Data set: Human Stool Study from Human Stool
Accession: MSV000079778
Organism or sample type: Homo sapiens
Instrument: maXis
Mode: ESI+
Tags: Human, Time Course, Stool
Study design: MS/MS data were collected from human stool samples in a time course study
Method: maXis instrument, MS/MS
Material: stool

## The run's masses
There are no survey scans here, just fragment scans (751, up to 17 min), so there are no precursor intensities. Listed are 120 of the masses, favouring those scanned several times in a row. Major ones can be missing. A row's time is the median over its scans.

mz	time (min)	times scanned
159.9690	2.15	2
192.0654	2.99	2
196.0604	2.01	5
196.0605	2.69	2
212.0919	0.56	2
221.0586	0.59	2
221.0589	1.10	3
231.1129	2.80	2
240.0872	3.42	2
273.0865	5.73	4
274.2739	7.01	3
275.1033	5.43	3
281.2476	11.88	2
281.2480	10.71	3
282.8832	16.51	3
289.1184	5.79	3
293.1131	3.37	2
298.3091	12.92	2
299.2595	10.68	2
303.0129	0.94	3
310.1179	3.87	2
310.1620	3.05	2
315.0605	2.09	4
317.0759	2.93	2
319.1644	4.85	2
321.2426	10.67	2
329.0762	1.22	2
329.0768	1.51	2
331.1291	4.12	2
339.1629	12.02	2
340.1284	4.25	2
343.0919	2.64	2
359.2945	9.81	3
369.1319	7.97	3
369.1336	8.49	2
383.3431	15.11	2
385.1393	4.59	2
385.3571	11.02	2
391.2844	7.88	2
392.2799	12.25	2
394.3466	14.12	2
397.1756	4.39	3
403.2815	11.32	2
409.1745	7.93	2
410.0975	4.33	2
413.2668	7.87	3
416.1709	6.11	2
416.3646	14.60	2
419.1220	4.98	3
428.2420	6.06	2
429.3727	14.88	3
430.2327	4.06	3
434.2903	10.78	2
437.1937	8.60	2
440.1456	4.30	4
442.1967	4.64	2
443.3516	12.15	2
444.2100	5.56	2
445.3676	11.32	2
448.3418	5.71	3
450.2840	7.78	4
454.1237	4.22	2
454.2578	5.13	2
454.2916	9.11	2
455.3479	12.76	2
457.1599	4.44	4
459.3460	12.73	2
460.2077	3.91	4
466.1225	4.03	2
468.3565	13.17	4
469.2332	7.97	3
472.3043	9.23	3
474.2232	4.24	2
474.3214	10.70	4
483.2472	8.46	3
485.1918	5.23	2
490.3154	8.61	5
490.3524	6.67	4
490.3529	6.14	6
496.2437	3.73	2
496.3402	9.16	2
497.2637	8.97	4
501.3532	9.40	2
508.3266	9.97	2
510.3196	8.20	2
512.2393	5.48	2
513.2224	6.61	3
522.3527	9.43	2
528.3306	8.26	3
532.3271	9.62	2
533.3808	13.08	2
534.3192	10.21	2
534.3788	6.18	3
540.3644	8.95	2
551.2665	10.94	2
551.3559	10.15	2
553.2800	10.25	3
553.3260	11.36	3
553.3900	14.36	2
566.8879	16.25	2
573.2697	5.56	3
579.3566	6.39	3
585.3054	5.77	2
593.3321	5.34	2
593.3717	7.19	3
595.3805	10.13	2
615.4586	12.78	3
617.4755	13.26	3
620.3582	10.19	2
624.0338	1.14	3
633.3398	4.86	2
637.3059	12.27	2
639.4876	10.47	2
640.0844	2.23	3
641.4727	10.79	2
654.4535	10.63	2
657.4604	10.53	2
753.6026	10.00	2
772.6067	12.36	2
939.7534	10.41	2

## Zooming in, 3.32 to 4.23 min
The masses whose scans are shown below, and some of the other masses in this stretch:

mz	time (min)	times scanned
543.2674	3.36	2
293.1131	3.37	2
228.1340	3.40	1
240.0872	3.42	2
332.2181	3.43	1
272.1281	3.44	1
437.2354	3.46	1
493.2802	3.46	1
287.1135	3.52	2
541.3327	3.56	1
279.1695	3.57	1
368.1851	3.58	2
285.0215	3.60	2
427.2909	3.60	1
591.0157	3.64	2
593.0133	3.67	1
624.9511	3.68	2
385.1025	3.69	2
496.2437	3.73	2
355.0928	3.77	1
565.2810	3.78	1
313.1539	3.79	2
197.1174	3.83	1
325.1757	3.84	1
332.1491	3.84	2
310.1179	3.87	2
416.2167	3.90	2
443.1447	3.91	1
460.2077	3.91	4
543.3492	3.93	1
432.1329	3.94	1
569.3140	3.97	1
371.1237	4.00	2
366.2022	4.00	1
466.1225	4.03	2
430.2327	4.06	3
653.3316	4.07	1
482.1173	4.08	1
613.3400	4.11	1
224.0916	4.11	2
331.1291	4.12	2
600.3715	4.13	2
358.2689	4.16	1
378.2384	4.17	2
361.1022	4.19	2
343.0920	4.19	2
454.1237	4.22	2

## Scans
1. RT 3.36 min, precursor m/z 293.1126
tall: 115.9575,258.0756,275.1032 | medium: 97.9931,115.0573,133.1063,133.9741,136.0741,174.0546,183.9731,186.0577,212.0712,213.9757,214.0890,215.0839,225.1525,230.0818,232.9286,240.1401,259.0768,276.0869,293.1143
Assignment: Losses from the precursor: NH3 to 276.0869, H2O to 275.1032, H2O + NH3 to 258.0756. Fragments: 276.0869 C14H14NO5+, 275.1032 C14H15N2O4+, 258.0756 C14H12NO4+. Best ion formula, uncertain: C14H17N2O5+.

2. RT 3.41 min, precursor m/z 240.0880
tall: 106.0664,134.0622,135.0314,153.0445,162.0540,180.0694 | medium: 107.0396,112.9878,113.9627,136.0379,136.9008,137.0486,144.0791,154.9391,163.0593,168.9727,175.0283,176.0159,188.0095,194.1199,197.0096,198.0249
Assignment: Ion C11H14NO5+, likely [M+H]+ of C11H13NO5; structure open. Class: Carboxylic acids and derivatives.

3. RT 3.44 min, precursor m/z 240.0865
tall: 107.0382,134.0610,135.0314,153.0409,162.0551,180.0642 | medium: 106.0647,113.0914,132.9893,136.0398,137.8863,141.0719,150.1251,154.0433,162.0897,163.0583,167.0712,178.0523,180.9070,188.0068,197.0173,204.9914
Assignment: Losses from the precursor: C2H4O2 to 180.0642. Assigned ions: 162.0551 C9H8NO2+, 134.0610 C8H8NO+. Best ion formula, uncertain: C11H14NO5+.

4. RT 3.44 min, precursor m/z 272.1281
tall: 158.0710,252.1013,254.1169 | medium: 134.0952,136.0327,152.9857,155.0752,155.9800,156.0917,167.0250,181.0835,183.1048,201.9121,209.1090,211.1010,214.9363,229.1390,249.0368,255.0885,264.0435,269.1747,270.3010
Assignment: Losses from the precursor: H2O to 254.1169. Ion C16H18NO3+, likely [M+H]+ of C16H17NO3; structure open.

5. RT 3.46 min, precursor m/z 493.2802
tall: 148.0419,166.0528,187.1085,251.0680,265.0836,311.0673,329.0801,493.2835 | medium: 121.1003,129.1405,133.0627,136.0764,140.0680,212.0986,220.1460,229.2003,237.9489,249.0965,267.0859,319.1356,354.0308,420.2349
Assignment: Small ions: 129.1405 C7H17N2+.

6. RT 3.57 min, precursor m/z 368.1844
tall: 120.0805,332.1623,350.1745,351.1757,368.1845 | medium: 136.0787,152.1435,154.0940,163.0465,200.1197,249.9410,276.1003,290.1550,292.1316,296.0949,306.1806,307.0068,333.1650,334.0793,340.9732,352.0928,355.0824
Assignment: Losses from the precursor: H2O to 350.1745, 2 H2O to 332.1623.

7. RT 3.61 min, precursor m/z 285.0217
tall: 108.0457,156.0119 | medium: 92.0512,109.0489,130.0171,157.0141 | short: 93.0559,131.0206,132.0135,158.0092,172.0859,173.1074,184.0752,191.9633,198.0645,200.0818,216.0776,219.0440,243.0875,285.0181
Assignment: Peaks explained: 156.0119 C6H6NO2S+, 130.0171 C4H5ClN3+, 108.0457 C6H6NO+. Likely Sulfachloropyridazine, Nc1ccc(S(=O)(=O)Nc2ccc(Cl)nn2)cc1 (C10H9ClN4O2S, [M+H]+). Class: Benzene and substituted derivatives.
Ranked candidates for C10H9ClN4O2S [M+H]+: 83% Sulfachloropyridazine, Nc1ccc(S(=O)(=O)Nc2ccc(Cl)nn2)cc1 | 6% Sulfaclozine, Nc1ccc(S(=O)(=O)Nc2cncc(Cl)n2)cc1 | 11% not listed

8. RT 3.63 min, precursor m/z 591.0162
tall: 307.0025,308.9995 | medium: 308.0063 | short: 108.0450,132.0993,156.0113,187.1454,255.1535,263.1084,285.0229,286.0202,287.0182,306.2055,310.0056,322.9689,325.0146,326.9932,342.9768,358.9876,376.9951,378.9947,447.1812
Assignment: Elutes with scan 7, and the two masses fit one molecule, C10H9ClN4O2S, as [M+H]+ there and [2M+Na]+ here. The ion is then C20H18Cl2N8NaO4S2+.

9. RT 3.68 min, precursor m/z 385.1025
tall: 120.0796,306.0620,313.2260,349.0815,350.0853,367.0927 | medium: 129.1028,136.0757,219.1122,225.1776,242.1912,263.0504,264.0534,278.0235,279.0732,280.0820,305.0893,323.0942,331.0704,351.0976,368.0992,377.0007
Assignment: Losses from the precursor: H2O to 367.0927, 2 H2O to 349.0815. Formula candidates: C17H16F3N2O5+ 0.42.

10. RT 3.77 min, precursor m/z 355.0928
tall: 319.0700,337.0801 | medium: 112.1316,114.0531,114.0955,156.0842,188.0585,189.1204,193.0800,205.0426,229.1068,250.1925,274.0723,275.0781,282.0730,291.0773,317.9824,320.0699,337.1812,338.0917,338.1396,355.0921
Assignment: Losses from the precursor: 2 H2O to 319.0700, CH2O2 + H2O to 291.0773. Ion C18H15N2O6+, likely [M+H]+ of C18H14N2O6; structure open. A better scan would help confirm this.
Ranked candidates for C18H14N2O6 [M+H]+: 13% pyrazolofluostatin B, CC1(O)c2[nH]nc3c(O)c4c(c(c23)C(O)C1O)C(=O)c1cccc(O)c1-4 | 87% not listed

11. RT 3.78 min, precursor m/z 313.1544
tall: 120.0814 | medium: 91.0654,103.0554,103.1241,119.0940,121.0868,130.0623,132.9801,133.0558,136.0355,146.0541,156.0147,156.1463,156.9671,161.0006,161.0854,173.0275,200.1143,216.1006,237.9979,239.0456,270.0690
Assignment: Ion C18H21N2O3+, likely [M+H]+ of C18H20N2O3; structure open. Class: Carboxylic acids and derivatives.
Ranked candidates for C18H20N2O3 [M+H]+: 35% Phe-Phe, NC(Cc1ccccc1)C(=O)NC(Cc1ccccc1)C(=O)O | 65% not listed

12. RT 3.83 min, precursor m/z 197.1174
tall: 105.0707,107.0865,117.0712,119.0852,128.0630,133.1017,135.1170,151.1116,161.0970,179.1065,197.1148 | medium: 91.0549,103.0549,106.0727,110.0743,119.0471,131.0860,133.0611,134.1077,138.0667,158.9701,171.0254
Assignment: Level 3: C11H16O3 | [M+H]+ | Loliolide or isomer | CC1(C)CC(O)CC2(C)OC(=O)C=C12. Class: Organoheterocyclic compounds / Benzofurans.

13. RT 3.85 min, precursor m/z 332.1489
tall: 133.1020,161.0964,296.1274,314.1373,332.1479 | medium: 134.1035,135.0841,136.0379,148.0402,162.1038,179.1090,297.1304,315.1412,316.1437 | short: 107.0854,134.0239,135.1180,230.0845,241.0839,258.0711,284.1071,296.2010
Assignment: Losses from the precursor: H2O to 314.1373, 2 H2O to 296.1274. Ion C18H22NO5+, likely [M+H]+ of C18H21NO5; structure open.

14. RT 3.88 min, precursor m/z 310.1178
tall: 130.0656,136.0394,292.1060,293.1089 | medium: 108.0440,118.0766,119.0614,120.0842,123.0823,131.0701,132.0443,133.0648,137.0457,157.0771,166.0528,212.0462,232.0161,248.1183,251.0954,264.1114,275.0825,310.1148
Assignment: Ion C17H16N3O3+, likely [M+H]+ of C17H15N3O3; structure open.

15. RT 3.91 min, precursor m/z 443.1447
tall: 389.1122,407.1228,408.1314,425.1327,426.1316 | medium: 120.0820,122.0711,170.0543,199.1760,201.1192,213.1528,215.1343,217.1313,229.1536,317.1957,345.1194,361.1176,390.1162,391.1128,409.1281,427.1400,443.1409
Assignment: Losses from the precursor: H2O to 425.1327, 2 H2O to 407.1228, 3 H2O to 389.1122. Assigned ions: 425.1327 C22H21N2O7+, 407.1228 C22H19N2O6+. Best ion formula, uncertain: C22H23N2O8+.

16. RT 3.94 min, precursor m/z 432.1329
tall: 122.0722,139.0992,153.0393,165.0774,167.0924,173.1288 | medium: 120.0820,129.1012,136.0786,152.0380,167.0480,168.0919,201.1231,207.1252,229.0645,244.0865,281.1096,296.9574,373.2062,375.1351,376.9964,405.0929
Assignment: No confident match or formula.

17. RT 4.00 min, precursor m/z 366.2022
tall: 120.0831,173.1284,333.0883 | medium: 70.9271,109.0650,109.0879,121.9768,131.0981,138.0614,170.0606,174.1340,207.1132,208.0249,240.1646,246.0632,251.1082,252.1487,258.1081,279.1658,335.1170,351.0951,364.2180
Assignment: Best ion formula, uncertain: C18H28N3O5+. A better scan would help confirm this.
Ranked candidates for C18H27N3O5 [M+H]+: 7% Ser-Leu-Phe, CC(C)CC(NC(=O)C(N)CO)C(=O)NC(Cc1ccccc1)C(=O)O | 5% Thr-Val-Phe, CC(C)C(NC(=O)C(N)C(C)O)C(=O)NC(Cc1ccccc1)C(=O)O | 4% Leu-Ser-Phe, CC(C)CC(N)C(=O)NC(CO)C(=O)NC(Cc1ccccc1)C(=O)O | 3% Ser-Ile-Phe, CCC(C)C(NC(=O)C(N)CO)C(=O)NC(Cc1ccccc1)C(=O)O | 81% not listed

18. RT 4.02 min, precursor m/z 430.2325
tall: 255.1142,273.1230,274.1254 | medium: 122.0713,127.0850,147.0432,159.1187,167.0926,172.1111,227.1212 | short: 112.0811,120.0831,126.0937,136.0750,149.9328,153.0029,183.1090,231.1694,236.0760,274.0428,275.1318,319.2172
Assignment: Best ion formula, uncertain: C23H32N3O5+. A better scan would help confirm this.

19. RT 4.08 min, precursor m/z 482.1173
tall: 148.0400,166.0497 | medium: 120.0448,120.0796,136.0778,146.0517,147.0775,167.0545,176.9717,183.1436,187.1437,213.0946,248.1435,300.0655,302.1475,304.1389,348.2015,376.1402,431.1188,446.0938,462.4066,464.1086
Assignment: Losses from the precursor: 2 H2O to 446.0938. Formula candidates: C21H22F2N3O6S+ 0.18.

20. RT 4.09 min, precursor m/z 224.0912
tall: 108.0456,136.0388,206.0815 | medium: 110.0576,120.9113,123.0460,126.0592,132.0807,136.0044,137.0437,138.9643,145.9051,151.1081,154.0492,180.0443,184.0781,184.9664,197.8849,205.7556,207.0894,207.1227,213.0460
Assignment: Losses from the precursor: H2O to 206.0815. Ion C11H14NO4+, likely [M+H]+ of C11H13NO4; structure open.
Ranked candidates for C11H13NO4 [M+H]+: 14% 5-(butanoylamino)-2-hydroxybenzoic acid, CCCC(=O)Nc1ccc(O)c(C(=O)O)c1 | 86% not listed

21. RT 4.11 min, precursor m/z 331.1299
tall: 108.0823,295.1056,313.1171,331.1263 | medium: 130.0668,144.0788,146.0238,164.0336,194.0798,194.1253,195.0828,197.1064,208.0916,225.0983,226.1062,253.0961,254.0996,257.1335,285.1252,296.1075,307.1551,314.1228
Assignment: Ion C17H19N2O5+, likely [M+H]+ of C17H18N2O5; structure open.

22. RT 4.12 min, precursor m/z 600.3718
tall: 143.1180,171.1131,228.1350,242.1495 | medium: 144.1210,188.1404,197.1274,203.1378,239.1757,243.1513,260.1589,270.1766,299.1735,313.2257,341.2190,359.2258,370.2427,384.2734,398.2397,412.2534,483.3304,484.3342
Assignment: Ion C27H50N7O8+, likely [M+H]+ of C27H49N7O8; structure open.

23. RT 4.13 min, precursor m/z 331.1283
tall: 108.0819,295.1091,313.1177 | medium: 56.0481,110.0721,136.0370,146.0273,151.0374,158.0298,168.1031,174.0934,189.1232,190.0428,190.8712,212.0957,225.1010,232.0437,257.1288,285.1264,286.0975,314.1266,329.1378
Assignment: Peaks explained: 313.1177 C17H17N2O4+, 295.1091 C17H15N2O3+. Best ion formula, uncertain: C17H19N2O5+.

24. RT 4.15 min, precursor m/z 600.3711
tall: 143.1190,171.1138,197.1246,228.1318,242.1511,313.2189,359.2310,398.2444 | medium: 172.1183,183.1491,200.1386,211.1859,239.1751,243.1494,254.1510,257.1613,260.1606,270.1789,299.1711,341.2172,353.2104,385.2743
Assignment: Ion C27H50N7O8+, likely [M+H]+ of C27H49N7O8; structure open. A better scan would help confirm this.

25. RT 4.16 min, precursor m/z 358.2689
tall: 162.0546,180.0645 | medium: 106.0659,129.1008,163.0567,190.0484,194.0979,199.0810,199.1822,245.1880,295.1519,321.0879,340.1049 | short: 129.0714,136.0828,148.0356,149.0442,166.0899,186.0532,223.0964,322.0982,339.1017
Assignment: Best ion formula, uncertain: C18H36N3O4+. A better scan would help confirm this.
Ranked candidates for C18H35N3O4 [M+H]+: 16% Leu-leu-leu, CC(C)CC(N)C(=O)NC(CC(C)C)C(=O)NC(CC(C)C)C(=O)O | 8% Ile-Ile-Ile, CCC(C)C(N)C(=O)NC(C(=O)NC(C(=O)O)C(C)CC)C(C)CC | 5% Leu-Ile-Ile, CCC(C)C(NC(=O)C(NC(=O)C(N)CC(C)C)C(C)CC)C(=O)O | 3% Leu-Leu-Ile, CCC(C)C(NC(=O)C(CC(C)C)NC(=O)C(N)CC(C)C)C(=O)O | 68% not listed

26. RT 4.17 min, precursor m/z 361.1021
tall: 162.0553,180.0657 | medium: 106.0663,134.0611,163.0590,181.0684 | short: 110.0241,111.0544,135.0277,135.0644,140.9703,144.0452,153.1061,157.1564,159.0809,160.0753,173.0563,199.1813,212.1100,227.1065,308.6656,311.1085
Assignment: Fragments: 180.0657 C9H10NO3+, 162.0553 C9H8NO2+, 134.0611 C8H8NO+. Ion C17H17N2O7+, likely [M+H]+ of C17H16N2O7; structure open.

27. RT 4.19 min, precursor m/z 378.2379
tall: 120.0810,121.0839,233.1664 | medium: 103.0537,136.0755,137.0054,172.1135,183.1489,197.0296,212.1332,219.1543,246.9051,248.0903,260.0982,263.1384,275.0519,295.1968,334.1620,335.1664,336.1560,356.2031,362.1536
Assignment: The ion is C20H32N3O4+. A better scan would help confirm this.

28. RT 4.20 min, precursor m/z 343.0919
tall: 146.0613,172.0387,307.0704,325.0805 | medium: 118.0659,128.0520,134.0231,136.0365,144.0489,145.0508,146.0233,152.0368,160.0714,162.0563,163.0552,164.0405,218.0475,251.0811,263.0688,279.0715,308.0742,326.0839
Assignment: Losses from the precursor: H2O to 325.0805, 2 H2O to 307.0704. Assigned ions: 325.0805 C17H13N2O5+, 307.0704 C17H11N2O4+, 172.0387 C10H6NO2+, 162.0563 C9H8NO2+, 146.0613 C9H8NO+, 118.0659 C8H8N+. Ion C17H15N2O6+, likely [M+H]+ of C17H14N2O6; structure open.

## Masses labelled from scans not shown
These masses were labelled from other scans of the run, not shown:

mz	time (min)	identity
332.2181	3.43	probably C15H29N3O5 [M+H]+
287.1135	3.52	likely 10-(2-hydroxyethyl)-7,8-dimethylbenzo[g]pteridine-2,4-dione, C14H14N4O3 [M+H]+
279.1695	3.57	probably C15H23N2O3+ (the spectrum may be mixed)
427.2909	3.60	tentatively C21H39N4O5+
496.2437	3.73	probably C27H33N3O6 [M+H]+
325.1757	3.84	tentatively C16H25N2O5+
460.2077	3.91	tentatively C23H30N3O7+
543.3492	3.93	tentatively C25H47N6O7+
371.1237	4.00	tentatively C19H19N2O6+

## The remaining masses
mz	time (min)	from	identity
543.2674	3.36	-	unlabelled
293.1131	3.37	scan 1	tentatively C14H17N2O5+
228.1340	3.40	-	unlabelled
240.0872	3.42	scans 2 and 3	probably C11H13NO5 [M+H]+
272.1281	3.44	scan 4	probably C16H17NO3 [M+H]+
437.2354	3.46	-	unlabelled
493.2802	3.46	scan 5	unlabelled
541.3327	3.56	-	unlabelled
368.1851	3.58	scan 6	unlabelled
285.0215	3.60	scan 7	likely Sulfachloropyridazine, C10H9ClN4O2S [M+H]+, often an added standard
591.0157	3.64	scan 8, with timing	probably [2M+Na]+ of the molecule that gives 285.0215 (likely Sulfachloropyridazine), often an added standard
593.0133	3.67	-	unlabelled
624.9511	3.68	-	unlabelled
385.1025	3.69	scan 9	unlabelled
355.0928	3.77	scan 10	probably C18H14N2O6 [M+H]+
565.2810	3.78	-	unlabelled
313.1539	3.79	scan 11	probably C18H20N2O3 [M+H]+
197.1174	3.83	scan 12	tentatively Loliolide or an isomer, C11H16O3 [M+H]+
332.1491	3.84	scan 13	probably C18H21NO5 [M+H]+
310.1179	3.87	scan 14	probably C17H15N3O3 [M+H]+
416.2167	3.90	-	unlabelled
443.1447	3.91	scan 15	tentatively C22H23N2O8+
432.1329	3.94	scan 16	unlabelled
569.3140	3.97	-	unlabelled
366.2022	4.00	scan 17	tentatively C18H28N3O5+
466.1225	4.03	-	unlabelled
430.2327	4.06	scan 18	tentatively C23H32N3O5+
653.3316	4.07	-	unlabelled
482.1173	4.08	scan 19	unlabelled
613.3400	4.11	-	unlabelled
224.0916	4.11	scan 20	probably C11H13NO4 [M+H]+
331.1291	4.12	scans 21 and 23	probably C17H18N2O5 [M+H]+
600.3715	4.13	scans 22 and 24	probably C27H49N7O8 [M+H]+
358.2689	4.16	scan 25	tentatively C18H36N3O4+
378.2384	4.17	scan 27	probably C20H32N3O4+
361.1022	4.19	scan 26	probably C17H16N2O7 [M+H]+
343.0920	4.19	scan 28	probably C17H14N2O6 [M+H]+
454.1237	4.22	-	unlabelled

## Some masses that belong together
- At 3.60 min, 2 masses probably come from one molecule, likely Sulfachloropyridazine (C10H9ClN4O2S), often an added standard: 285.0215 [M+H]+ and 591.0157 [2M+Na]+.